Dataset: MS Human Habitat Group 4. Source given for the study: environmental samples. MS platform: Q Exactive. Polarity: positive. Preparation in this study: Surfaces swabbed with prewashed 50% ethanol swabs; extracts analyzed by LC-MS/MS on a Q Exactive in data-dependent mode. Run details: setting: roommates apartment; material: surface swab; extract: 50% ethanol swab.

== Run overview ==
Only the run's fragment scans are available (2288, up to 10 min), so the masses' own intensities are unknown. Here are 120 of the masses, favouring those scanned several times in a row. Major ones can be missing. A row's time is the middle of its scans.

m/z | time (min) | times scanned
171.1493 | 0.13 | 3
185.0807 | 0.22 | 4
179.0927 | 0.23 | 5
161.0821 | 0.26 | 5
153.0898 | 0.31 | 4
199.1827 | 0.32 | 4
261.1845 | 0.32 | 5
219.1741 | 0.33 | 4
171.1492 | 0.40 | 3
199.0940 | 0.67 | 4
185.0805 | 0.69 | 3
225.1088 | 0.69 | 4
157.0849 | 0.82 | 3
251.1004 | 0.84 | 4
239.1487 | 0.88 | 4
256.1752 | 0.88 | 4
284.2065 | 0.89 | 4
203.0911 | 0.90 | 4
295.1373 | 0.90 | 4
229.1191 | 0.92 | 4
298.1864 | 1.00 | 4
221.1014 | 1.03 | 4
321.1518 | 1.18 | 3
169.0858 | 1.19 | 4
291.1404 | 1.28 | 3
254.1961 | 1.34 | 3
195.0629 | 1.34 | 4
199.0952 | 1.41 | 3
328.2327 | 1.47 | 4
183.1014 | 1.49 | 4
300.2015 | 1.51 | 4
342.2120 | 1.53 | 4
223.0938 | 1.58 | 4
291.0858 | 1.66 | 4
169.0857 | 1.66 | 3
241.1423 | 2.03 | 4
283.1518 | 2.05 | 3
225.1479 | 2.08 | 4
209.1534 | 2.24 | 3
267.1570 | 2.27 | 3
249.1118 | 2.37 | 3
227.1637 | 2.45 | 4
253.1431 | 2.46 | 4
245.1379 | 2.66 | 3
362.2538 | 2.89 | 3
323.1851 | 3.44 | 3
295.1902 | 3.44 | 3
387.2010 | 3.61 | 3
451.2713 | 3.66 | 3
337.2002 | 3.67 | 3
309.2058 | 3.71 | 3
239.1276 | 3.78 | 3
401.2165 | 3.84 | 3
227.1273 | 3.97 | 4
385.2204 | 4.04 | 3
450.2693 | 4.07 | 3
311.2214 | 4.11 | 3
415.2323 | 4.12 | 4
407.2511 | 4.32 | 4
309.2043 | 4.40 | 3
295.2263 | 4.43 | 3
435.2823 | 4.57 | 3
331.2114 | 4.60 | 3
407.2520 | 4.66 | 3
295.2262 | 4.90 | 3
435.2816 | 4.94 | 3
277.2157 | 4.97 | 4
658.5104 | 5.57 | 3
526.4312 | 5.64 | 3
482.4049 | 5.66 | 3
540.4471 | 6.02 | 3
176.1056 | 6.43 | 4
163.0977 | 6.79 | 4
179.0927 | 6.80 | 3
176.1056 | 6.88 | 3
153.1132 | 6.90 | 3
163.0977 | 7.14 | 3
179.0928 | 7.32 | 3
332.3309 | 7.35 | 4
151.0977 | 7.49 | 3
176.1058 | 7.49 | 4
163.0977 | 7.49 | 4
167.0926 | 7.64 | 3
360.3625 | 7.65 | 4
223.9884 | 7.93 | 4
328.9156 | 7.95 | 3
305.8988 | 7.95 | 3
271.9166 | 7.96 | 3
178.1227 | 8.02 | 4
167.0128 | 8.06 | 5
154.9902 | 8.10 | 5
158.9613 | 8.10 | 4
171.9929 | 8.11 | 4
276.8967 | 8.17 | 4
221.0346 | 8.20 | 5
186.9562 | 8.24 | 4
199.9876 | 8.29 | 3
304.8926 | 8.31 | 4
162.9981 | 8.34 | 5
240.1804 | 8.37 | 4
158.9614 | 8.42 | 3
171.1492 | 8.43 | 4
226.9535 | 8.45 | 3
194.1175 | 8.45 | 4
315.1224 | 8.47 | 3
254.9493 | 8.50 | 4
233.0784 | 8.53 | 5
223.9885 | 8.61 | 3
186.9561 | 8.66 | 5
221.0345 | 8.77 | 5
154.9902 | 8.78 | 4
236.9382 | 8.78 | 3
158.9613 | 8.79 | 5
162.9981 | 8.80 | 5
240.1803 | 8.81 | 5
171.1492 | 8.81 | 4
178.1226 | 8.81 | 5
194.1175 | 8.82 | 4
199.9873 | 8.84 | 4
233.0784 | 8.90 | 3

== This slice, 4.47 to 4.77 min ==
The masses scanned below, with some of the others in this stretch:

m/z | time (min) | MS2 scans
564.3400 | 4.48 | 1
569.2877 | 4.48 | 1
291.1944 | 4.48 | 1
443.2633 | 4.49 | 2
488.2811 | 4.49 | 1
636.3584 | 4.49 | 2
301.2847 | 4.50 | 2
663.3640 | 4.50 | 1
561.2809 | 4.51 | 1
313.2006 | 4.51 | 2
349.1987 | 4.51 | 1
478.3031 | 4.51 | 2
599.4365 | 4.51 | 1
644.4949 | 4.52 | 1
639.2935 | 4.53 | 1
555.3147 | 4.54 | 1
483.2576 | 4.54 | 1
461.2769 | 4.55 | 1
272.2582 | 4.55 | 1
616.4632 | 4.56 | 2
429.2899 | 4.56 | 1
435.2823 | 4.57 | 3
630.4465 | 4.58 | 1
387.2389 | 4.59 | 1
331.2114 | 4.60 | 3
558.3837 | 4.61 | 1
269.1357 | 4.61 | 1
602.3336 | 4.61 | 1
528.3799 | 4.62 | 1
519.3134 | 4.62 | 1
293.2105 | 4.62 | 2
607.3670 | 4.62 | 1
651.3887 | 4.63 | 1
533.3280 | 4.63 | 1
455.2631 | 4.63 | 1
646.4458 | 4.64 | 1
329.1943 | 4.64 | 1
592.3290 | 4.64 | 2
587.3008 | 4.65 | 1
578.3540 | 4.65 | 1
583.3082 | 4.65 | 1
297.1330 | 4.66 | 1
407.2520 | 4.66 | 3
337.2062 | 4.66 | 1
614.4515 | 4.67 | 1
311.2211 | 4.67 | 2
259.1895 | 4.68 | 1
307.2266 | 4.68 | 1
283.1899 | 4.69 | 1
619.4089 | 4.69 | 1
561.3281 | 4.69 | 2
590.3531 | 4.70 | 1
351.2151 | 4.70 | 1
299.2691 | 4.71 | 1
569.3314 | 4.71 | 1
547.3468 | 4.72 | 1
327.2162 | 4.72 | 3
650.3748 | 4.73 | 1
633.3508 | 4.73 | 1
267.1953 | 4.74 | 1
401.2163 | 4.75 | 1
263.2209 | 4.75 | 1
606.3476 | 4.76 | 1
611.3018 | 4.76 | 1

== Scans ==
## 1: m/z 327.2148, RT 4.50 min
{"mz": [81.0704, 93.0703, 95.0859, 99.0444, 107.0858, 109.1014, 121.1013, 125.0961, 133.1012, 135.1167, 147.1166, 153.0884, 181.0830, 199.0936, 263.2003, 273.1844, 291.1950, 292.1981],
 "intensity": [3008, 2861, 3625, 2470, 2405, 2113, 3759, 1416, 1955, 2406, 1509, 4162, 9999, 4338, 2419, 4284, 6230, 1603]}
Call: Best ion formula, uncertain: C18H31O5+. This scan alone may not settle the call. (p = 0.86).
Peak assignments: m/z 291.1950 C18H27O3+ (2 H2O lost); m/z 273.1844 C18H25O2+ (3 H2O lost); m/z 263.2003 C17H27O2+ (CH2O2 + H2O lost); m/z 147.1166 C11H15+; m/z 135.1167 C10H15+; m/z 121.1013 C9H13+; m/z 109.1014 C8H13+; m/z 107.0858 C8H11+; m/z 99.0444 C5H7O2+; m/z 95.0859 C7H11+; m/z 93.0703 C7H9+; m/z 81.0704 C6H9+

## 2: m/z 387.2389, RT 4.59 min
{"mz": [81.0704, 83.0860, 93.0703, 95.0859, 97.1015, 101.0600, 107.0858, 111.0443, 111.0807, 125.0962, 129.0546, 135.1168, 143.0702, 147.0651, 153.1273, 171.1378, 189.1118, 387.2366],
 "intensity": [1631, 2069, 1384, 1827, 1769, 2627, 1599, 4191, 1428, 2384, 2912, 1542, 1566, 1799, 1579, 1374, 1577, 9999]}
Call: Low-mass fragments fit 135.1168 C10H15+, 129.0546 C6H9O3+, 111.0807 C7H11O+, 111.0443 C6H7O2+, 107.0858 C8H11+, 101.0600 C5H9O2+, 97.1015 C7H13+, 95.0859 C7H11+, 93.0703 C7H9+, 83.0860 C6H11+, 81.0704 C6H9+. Tentative formulas, best first: C21H31N4O3+, score 0.39.

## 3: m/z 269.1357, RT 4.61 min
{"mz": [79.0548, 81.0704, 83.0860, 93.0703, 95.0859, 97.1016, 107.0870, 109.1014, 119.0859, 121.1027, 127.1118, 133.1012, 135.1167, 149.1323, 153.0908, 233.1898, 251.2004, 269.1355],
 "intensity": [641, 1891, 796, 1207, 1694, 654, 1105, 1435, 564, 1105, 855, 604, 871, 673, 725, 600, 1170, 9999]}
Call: Best ion formula, uncertain: C12H22NaO5+. (p = 0.56).
Peak assignments: m/z 269.1355 precursor; m/z 153.0908 C9H13O2+; m/z 149.1323 C11H17+; m/z 135.1167 C10H15+; m/z 127.1118 C8H15O+; m/z 119.0859 C9H11+; m/z 109.1014 C8H13+; m/z 97.1016 C7H13+; m/z 95.0859 C7H11+; m/z 93.0703 C7H9+; m/z 83.0860 C6H11+; m/z 81.0704 C6H9+; m/z 79.0548 C6H7+

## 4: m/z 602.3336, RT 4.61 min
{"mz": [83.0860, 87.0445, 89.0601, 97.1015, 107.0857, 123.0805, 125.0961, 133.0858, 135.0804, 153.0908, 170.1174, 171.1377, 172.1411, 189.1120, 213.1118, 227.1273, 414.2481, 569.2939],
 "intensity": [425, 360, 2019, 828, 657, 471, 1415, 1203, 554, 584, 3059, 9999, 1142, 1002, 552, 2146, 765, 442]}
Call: Low-mass fragments fit 107.0857 C8H11+, 97.1015 C7H13+, 89.0601 C4H9O2+. Tentative formulas, best first: C33H48NO9+, score 0.19.

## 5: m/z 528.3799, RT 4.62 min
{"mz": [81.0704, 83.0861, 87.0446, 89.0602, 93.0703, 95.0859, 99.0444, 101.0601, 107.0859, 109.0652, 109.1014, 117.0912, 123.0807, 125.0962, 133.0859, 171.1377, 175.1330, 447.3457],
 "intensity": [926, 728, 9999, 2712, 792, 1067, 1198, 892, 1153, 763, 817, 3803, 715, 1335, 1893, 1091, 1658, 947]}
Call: Low-mass fragments fit 117.0912 C6H13O2+, 109.1014 C8H13+, 109.0652 C7H9O+, 107.0859 C8H11+, 101.0601 C5H9O2+, 99.0444 C5H7O2+, 95.0859 C7H11+, 93.0703 C7H9+, 89.0602 C4H9O2+, 87.0446 C4H7O2+, 83.0861 C6H11+, 81.0704 C6H9+.

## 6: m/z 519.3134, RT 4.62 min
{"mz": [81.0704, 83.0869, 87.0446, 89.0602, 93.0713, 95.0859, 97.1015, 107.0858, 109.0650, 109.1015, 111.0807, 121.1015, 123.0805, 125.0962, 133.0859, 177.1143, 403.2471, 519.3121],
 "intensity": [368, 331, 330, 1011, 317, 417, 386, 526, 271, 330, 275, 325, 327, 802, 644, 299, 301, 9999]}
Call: Ion C24H48NaO10+, likely [M+Na]+ of C24H48O10; structure open. Another ion of the same compound would help confirm this. (p = 0.78).
Peak assignments: m/z 519.3121 precursor; m/z 121.1015 C9H13+; m/z 111.0807 C7H11O+; m/z 109.1015 C8H13+; m/z 109.0650 C7H9O+; m/z 107.0858 C8H11+; m/z 97.1015 C7H13+; m/z 95.0859 C7H11+; m/z 89.0602 C4H9O2+; m/z 87.0446 C4H7O2+; m/z 81.0704 C6H9+

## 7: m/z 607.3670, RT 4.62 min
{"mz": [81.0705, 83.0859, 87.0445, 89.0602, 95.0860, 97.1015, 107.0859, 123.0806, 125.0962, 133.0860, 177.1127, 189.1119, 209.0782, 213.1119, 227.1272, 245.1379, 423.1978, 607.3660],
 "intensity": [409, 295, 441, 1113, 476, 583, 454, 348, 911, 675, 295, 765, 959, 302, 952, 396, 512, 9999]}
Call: Low-mass fragments fit 107.0859 C8H11+, 97.1015 C7H13+, 95.0860 C7H11+, 89.0602 C4H9O2+, 87.0445 C4H7O2+, 83.0859 C6H11+, 81.0705 C6H9+.

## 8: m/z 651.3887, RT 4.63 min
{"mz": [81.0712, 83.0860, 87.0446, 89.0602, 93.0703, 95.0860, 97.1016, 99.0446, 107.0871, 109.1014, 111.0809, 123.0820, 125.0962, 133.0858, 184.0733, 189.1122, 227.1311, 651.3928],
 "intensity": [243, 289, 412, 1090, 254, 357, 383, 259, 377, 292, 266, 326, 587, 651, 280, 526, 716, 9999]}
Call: Tentatively CCCCCCCC(=O)OCCOCCOCCOCCOCCOCCOCCOCCOCCOCCOCCO (C30H60O13, [M+Na]+). Another ion of the same compound would help confirm this. (p = 0.57).
Peak assignments: m/z 651.3928 precursor; m/z 189.1122 C9H17O4+; m/z 111.0809 C7H11O+; m/z 109.1014 C8H13+; m/z 99.0446 C5H7O2+; m/z 97.1016 C7H13+; m/z 95.0860 C7H11+; m/z 93.0703 C7H9+; m/z 89.0602 C4H9O2+; m/z 87.0446 C4H7O2+; m/z 83.0860 C6H11+

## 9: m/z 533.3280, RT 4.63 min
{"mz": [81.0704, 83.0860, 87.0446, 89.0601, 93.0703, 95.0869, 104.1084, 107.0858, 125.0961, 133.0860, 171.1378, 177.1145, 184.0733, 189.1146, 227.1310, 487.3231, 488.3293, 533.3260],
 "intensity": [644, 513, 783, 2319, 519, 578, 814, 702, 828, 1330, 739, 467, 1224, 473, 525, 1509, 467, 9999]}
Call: Neutral losses: CH2O2 to 487.3231. Low-mass fragments fit 107.0858 C8H11+, 93.0703 C7H9+, 89.0601 C4H9O2+, 87.0446 C4H7O2+, 83.0860 C6H11+, 81.0704 C6H9+.

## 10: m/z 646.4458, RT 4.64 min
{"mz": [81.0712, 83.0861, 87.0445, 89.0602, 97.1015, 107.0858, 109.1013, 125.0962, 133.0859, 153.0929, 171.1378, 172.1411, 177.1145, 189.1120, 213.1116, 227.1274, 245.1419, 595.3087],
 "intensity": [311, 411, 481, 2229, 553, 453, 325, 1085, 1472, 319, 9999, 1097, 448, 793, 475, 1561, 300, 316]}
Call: Low-mass fragments fit 97.1015 C7H13+, 89.0602 C4H9O2+. Tentative formulas, best first: C34H65NO8P+, score 0.10.

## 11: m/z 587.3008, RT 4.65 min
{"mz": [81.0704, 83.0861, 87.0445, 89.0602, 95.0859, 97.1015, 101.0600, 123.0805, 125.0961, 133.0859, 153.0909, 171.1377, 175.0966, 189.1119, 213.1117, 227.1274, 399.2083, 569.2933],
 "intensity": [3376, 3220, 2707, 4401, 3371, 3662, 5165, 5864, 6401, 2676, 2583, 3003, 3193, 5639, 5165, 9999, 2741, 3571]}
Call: Neutral losses: H2O to 569.2933. Low-mass fragments fit 101.0600 C5H9O2+, 97.1015 C7H13+, 95.0859 C7H11+, 89.0602 C4H9O2+, 87.0445 C4H7O2+, 83.0861 C6H11+, 81.0704 C6H9+.

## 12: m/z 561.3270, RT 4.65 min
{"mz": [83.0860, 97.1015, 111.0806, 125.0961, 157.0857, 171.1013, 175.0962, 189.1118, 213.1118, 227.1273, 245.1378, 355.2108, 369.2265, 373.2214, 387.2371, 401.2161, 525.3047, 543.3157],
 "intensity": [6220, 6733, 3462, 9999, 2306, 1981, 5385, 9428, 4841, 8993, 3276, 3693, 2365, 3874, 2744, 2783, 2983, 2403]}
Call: Best ion formula, uncertain: C28H49O11+.
Peak assignments: m/z 543.3157 C28H47O10+ (H2O lost); m/z 525.3047 C28H45O9+ (2 H2O lost); m/z 401.2161 C20H33O8+; m/z 387.2371 C20H35O7+; m/z 373.2214 C19H33O7+; m/z 369.2265 C20H33O6+; m/z 355.2108 C19H31O6+; m/z 245.1378 C12H21O5+; m/z 227.1273 C12H19O4+; m/z 213.1118 C11H17O4+; m/z 189.1118 C9H17O4+; m/z 175.0962 C8H15O4+; m/z 171.1013 C9H15O3+; m/z 157.0857 C8H13O3+; m/z 111.0806 C7H11O+; m/z 97.1015 C7H13+; m/z 83.0860 C6H11+

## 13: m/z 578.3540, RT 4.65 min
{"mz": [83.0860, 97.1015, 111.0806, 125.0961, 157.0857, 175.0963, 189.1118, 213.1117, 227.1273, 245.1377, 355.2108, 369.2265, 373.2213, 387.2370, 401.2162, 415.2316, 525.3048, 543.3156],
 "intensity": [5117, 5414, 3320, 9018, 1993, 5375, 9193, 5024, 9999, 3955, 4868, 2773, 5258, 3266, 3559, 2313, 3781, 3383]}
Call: Best ion formula, uncertain: C28H52NO11+.
Peak assignments: m/z 543.3156 C28H47O10+ (H2O + NH3 lost); m/z 525.3048 C28H45O9+ (2 H2O + NH3 lost); m/z 415.2316 C21H35O8+; m/z 401.2162 C20H33O8+; m/z 387.2370 C20H35O7+; m/z 373.2213 C19H33O7+; m/z 369.2265 C20H33O6+; m/z 355.2108 C19H31O6+; m/z 245.1377 C12H21O5+; m/z 227.1273 C12H19O4+; m/z 213.1117 C11H17O4+; m/z 189.1118 C9H17O4+; m/z 175.0963 C8H15O4+; m/z 157.0857 C8H13O3+; m/z 111.0806 C7H11O+; m/z 97.1015 C7H13+; m/z 83.0860 C6H11+

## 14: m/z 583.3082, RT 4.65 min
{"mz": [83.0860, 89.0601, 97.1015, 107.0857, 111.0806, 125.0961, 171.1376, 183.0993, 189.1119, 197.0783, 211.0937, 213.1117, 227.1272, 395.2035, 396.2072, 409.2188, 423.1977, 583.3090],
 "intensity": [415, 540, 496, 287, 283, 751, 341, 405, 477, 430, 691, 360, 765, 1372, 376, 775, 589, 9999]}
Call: Best ion formula, uncertain: C28H48NaO11+. (p = 0.57).
Peak assignments: m/z 583.3090 precursor; m/z 409.2188 C20H34NaO7+; m/z 395.2035 C19H32NaO7+; m/z 227.1272 C12H19O4+; m/z 213.1117 C11H17O4+; m/z 211.0937 C9H16NaO4+; m/z 197.0783 C8H14NaO4+; m/z 189.1119 C9H17O4+; m/z 183.0993 C8H16NaO3+; m/z 171.1376 C10H19O2+; m/z 111.0806 C7H11O+; m/z 107.0857 C8H11+; m/z 97.1015 C7H13+; m/z 89.0601 C4H9O2+; m/z 83.0860 C6H11+

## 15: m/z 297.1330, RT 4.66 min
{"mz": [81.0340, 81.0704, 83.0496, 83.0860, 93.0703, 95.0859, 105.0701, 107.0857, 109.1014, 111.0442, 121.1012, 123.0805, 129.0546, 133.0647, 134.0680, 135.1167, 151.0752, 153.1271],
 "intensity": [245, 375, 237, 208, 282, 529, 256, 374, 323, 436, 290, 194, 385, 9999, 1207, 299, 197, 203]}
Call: Ion C15H21O6+, likely [M+H]+ of C15H20O6; structure open. (p = 0.90).
Peak assignments: m/z 133.0647 C9H9O+; m/z 111.0442 C6H7O2+; m/z 95.0859 C7H11+

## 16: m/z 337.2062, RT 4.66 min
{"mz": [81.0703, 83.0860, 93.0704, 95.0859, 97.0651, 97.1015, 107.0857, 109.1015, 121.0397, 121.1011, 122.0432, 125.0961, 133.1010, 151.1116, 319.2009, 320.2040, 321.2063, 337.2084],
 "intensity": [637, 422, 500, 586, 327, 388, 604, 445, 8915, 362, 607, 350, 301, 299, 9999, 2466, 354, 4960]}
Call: Low-mass fragments fit 107.0857 C8H11+, 95.0859 C7H11+, 81.0703 C6H9+.

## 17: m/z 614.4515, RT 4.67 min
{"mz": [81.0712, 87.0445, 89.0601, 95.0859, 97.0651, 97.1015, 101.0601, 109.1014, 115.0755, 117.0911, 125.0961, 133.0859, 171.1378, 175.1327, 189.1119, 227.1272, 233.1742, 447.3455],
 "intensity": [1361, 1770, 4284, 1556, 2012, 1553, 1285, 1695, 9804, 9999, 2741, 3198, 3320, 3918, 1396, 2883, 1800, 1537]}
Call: Low-mass fragments fit 117.0911 C6H13O2+, 115.0755 C6H11O2+, 109.1014 C8H13+, 101.0601 C5H9O2+, 97.1015 C7H13+, 97.0651 C6H9O+, 95.0859 C7H11+, 89.0601 C4H9O2+, 87.0445 C4H7O2+.

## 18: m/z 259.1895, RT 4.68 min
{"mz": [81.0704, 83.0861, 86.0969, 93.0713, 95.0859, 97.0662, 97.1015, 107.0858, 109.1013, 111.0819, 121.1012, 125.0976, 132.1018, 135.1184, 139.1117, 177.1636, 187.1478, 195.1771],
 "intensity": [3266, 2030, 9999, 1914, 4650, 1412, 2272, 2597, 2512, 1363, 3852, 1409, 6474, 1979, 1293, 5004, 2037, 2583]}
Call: Low-mass fragments fit 139.1117 C9H15O+, 109.1013 C8H13+, 97.1015 C7H13+, 95.0859 C7H11+, 86.0969 C5H12N+, 83.0861 C6H11+, 81.0704 C6H9+.

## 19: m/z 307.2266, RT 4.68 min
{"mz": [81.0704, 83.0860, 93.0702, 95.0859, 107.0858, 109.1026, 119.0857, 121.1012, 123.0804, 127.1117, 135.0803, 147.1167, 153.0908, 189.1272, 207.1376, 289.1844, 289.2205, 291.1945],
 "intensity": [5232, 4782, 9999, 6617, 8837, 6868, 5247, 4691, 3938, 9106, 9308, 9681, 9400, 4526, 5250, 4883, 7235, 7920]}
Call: Ion C19H31O3+, likely [M+H]+ of C19H30O3; structure open. (p = 0.80).
Peak assignments: m/z 207.1376 C13H19O2+; m/z 189.1272 C13H17O+; m/z 153.0908 C9H13O2+; m/z 147.1167 C11H15+; m/z 135.0803 C9H11O+; m/z 127.1117 C8H15O+; m/z 121.1012 C9H13+; m/z 119.0857 C9H11+; m/z 107.0858 C8H11+; m/z 95.0859 C7H11+; m/z 93.0702 C7H9+; m/z 83.0860 C6H11+; m/z 81.0704 C6H9+

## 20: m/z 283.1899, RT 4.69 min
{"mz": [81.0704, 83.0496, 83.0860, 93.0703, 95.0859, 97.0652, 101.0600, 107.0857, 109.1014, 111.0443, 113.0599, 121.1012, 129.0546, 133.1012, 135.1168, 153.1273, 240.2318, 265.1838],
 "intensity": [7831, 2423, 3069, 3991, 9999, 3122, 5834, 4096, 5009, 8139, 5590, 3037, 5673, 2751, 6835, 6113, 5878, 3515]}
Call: Ion formula C16H27O4+; adduct and structure open. (p = 0.98).
Peak assignments: m/z 153.1273 C10H17O+; m/z 135.1168 C10H15+; m/z 129.0546 C6H9O3+; m/z 121.1012 C9H13+; m/z 113.0599 C6H9O2+; m/z 111.0443 C6H7O2+; m/z 109.1014 C8H13+; m/z 107.0857 C8H11+; m/z 101.0600 C5H9O2+; m/z 97.0652 C6H9O+; m/z 95.0859 C7H11+; m/z 93.0703 C7H9+; m/z 83.0860 C6H11+; m/z 83.0496 C5H7O+; m/z 81.0704 C6H9+

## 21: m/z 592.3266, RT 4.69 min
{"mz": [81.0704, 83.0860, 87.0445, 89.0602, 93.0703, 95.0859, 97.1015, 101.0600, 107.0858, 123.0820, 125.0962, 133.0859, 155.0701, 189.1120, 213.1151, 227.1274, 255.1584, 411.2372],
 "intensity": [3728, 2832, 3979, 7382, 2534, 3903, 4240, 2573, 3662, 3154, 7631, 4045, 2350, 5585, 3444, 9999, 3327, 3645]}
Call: Tentative formulas, best first: C35H46NO7+, score 0.60. Under C35H46NO7+: peaks explained: 411.2372 C22H35O7+, 255.1584 C14H23O4+, 227.1274 C12H19O4+, 189.1120 C9H17O4+, 155.0701 C8H11O3+, 107.0858 C8H11+, 101.0600 C5H9O2+, 97.1015 C7H13+, 95.0859 C7H11+, 93.0703 C7H9+, 87.0445 C4H7O2+, 83.0860 C6H11+, 81.0704 C6H9+.

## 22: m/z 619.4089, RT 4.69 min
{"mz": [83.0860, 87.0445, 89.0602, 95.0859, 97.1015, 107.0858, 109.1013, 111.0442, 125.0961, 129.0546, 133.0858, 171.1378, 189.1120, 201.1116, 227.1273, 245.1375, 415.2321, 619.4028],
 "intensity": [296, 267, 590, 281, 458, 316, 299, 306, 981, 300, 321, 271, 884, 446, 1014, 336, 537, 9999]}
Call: Low-mass fragments fit 129.0546 C6H9O3+, 111.0442 C6H7O2+, 109.1013 C8H13+, 107.0858 C8H11+, 97.1015 C7H13+, 95.0859 C7H11+, 89.0602 C4H9O2+, 87.0445 C4H7O2+, 83.0860 C6H11+.

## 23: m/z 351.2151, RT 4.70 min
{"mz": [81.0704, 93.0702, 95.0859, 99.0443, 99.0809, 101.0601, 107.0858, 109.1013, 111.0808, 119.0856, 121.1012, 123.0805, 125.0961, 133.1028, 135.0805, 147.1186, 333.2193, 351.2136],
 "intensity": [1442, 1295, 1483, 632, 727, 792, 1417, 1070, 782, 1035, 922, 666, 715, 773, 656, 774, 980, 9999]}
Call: Best ion formula, uncertain: C18H32NaO5+. (p = 0.58).
Peak assignments: m/z 351.2136 precursor; m/z 135.0805 C9H11O+; m/z 121.1012 C9H13+; m/z 119.0856 C9H11+; m/z 111.0808 C7H11O+; m/z 109.1013 C8H13+; m/z 107.0858 C8H11+; m/z 101.0601 C5H9O2+; m/z 99.0809 C6H11O+; m/z 99.0443 C5H7O2+; m/z 95.0859 C7H11+; m/z 93.0702 C7H9+; m/z 81.0704 C6H9+

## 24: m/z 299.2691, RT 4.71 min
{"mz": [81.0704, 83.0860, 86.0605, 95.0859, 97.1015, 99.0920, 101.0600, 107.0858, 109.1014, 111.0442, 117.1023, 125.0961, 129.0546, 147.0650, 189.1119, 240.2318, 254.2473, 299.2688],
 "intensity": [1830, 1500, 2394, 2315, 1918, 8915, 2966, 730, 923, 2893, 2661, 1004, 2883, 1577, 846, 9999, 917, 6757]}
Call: Best ion formula, uncertain: C17H35N2O2+. This scan alone may not settle the call. (p = 0.74).
Peak assignments: m/z 299.2688 precursor; m/z 254.2473 C16H32NO+ (CH3NO lost); m/z 240.2318 C15H30NO+ (C2H5NO lost); m/z 117.1023 C5H13N2O+; m/z 111.0442 C6H7O2+; m/z 109.1014 C8H13+; m/z 107.0858 C8H11+; m/z 101.0600 C5H9O2+; m/z 99.0920 C5H11N2+; m/z 97.1015 C7H13+; m/z 95.0859 C7H11+; m/z 86.0605 C4H8NO+; m/z 83.0860 C6H11+; m/z 81.0704 C6H9+

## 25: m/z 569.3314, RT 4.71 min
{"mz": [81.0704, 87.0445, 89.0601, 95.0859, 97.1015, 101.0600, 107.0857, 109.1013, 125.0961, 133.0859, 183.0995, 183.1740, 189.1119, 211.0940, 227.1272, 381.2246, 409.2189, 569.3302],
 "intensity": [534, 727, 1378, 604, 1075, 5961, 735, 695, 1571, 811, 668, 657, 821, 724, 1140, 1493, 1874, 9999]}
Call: Best ion formula, uncertain: C28H50NaO10+.
Peak assignments: m/z 569.3302 precursor; m/z 409.2189 C20H34NaO7+; m/z 381.2246 C19H34NaO6+; m/z 227.1272 C12H19O4+; m/z 211.0940 C9H16NaO4+; m/z 189.1119 C9H17O4+; m/z 183.1740 C12H23O+; m/z 183.0995 C8H16NaO3+; m/z 109.1013 C8H13+; m/z 107.0857 C8H11+; m/z 101.0600 C5H9O2+; m/z 97.1015 C7H13+; m/z 95.0859 C7H11+; m/z 89.0601 C4H9O2+; m/z 87.0445 C4H7O2+; m/z 81.0704 C6H9+

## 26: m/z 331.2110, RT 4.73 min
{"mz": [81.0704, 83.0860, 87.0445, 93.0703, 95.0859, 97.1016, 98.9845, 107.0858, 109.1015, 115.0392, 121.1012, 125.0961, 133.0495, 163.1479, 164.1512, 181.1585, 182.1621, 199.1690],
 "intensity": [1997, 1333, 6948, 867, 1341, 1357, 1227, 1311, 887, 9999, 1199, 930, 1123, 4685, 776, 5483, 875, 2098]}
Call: Ion C17H31O6+, likely [M+H]+ of C17H30O6; structure open. (p = 0.81).
Peak assignments: m/z 199.1690 C12H23O2+; m/z 181.1585 C12H21O+; m/z 163.1479 C12H19+; m/z 133.0495 C5H9O4+; m/z 121.1012 C9H13+; m/z 115.0392 C5H7O3+; m/z 109.1015 C8H13+; m/z 107.0858 C8H11+; m/z 97.1016 C7H13+; m/z 95.0859 C7H11+; m/z 93.0703 C7H9+; m/z 87.0445 C4H7O2+; m/z 83.0860 C6H11+; m/z 81.0704 C6H9+

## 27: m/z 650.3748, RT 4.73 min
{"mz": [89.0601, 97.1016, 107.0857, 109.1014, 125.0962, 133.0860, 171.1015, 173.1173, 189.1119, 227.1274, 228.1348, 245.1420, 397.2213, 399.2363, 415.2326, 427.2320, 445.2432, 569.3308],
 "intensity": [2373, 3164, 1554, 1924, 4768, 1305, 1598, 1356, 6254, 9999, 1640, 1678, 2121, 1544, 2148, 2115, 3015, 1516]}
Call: Best ion formula, uncertain: C31H56NO13+.
Peak assignments: m/z 569.3308 C30H49O10+; m/z 445.2432 C22H37O9+; m/z 427.2320 C22H35O8+; m/z 415.2326 C21H35O8+; m/z 397.2213 C21H33O7+; m/z 245.1420 C15H19NO2+•; m/z 227.1274 C12H19O4+; m/z 189.1119 C9H17O4+; m/z 173.1173 C9H17O3+; m/z 171.1015 C9H15O3+; m/z 109.1014 C8H13+; m/z 107.0857 C8H11+; m/z 97.1016 C7H13+; m/z 89.0601 C4H9O2+

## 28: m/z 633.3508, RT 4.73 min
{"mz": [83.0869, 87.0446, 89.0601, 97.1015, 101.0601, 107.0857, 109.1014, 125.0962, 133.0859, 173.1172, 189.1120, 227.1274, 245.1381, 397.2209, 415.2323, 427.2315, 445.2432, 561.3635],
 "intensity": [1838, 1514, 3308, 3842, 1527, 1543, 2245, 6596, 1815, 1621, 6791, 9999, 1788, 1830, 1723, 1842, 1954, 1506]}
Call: Best ion formula, uncertain: C31H53O13+. Another ion of the same compound would help confirm this. (p = 0.63).
Peak assignments: m/z 561.3635 C29H53O10+ (C2O3 lost); m/z 445.2432 C22H37O9+; m/z 427.2315 C22H35O8+; m/z 415.2323 C21H35O8+; m/z 245.1381 C12H21O5+; m/z 227.1274 C12H19O4+; m/z 189.1120 C9H17O4+; m/z 173.1172 C9H17O3+; m/z 109.1014 C8H13+; m/z 107.0857 C8H11+; m/z 101.0601 C5H9O2+; m/z 97.1015 C7H13+; m/z 89.0601 C4H9O2+; m/z 87.0446 C4H7O2+

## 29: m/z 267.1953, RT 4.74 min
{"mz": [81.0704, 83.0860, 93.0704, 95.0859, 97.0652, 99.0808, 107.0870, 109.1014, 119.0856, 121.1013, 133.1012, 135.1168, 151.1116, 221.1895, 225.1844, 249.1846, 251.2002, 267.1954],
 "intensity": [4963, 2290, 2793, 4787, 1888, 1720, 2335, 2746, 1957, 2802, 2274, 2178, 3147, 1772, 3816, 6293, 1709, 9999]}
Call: Ion formula C16H27O3+; adduct and structure open. (p = 1.00).
Peak assignments: m/z 267.1954 precursor; m/z 249.1846 C16H25O2+ (H2O lost); m/z 225.1844 C14H25O2+ (C2H2O lost); m/z 221.1895 C15H25O+ (CH2O2 lost); m/z 151.1116 C10H15O+; m/z 135.1168 C10H15+; m/z 121.1013 C9H13+; m/z 119.0856 C9H11+; m/z 109.1014 C8H13+; m/z 99.0808 C6H11O+; m/z 97.0652 C6H9O+; m/z 95.0859 C7H11+; m/z 93.0704 C7H9+; m/z 83.0860 C6H11+; m/z 81.0704 C6H9+

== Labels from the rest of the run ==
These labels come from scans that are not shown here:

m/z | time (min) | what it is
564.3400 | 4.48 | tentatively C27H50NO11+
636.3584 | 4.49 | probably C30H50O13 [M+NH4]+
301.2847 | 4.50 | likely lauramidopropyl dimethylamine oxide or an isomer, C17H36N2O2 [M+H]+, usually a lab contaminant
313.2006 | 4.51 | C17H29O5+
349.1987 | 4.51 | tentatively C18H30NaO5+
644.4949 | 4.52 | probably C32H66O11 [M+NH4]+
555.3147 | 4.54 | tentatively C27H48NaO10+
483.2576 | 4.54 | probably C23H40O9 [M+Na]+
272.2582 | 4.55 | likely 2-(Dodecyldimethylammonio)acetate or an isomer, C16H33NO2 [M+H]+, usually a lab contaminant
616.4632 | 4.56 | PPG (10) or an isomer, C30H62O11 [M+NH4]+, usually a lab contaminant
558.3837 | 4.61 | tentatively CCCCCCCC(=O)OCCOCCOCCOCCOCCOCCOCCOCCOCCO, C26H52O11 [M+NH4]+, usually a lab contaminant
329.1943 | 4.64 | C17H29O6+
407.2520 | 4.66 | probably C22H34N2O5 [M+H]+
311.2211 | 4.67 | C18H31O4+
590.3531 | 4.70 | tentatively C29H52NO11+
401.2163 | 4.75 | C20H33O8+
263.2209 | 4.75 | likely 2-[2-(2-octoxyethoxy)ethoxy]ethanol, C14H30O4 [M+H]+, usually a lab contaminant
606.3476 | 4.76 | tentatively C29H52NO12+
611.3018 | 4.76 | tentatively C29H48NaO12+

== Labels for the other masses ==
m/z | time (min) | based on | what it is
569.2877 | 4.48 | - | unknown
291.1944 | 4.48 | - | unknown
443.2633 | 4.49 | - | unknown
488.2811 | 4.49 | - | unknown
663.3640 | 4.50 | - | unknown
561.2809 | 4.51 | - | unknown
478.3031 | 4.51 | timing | probably [M+NH4]+ of the molecule that gives 483.2576 (C23H40O9)
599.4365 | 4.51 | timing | probably [M+H]+ of the molecule that gives 616.4632 (PPG (10) or an isomer), usually a lab contaminant
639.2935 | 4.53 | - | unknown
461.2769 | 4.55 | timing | probably [M+H]+ of the molecule that gives 483.2576 (C23H40O9)
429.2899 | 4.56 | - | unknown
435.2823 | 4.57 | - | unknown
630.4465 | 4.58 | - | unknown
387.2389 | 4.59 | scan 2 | unknown
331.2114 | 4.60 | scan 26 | probably C17H30O6 [M+H]+
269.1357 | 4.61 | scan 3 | tentatively C12H22NaO5+
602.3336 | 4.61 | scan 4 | unknown
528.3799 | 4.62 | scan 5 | unknown
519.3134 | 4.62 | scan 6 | probably C24H48O10 [M+Na]+
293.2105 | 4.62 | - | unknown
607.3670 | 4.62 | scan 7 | unknown
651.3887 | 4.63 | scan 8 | tentatively CCCCCCCC(=O)OCCOCCOCCOCCOCCOCCOCCOCCOCCOCCOCCO, C30H60O13 [M+Na]+, usually a lab contaminant
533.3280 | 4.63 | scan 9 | unknown
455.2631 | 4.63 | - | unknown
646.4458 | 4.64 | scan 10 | unknown
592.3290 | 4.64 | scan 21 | unknown
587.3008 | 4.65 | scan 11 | unknown
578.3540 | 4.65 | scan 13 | tentatively C28H52NO11+
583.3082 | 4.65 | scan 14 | tentatively C28H48NaO11+
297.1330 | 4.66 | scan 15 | probably C15H20O6 [M+H]+
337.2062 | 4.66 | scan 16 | unknown
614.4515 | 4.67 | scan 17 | unknown
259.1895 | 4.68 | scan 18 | unknown
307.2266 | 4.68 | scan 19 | probably C19H30O3 [M+H]+
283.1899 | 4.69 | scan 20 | C16H27O4+
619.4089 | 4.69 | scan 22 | unknown
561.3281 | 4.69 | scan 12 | tentatively C28H49O11+
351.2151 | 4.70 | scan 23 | tentatively C18H32NaO5+
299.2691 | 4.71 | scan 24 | tentatively C17H35N2O2+
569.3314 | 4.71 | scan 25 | tentatively C28H50NaO10+
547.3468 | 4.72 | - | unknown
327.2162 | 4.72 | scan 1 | tentatively C18H31O5+
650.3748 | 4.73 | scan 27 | tentatively C31H56NO13+
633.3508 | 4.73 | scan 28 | tentatively C31H53O13+
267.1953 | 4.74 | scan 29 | C16H27O3+

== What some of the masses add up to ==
- At 4.54 min, 3 masses probably come from one molecule, C23H40O9: 483.2576 [M+Na]+, 461.2769 [M+H]+ and 478.3031 [M+NH4]+.
- At 4.56 min, 2 masses probably come from one molecule, PPG (10) or an isomer (C30H62O11), usually a lab contaminant: 616.4632 [M+NH4]+ and 599.4365 [M+H]+.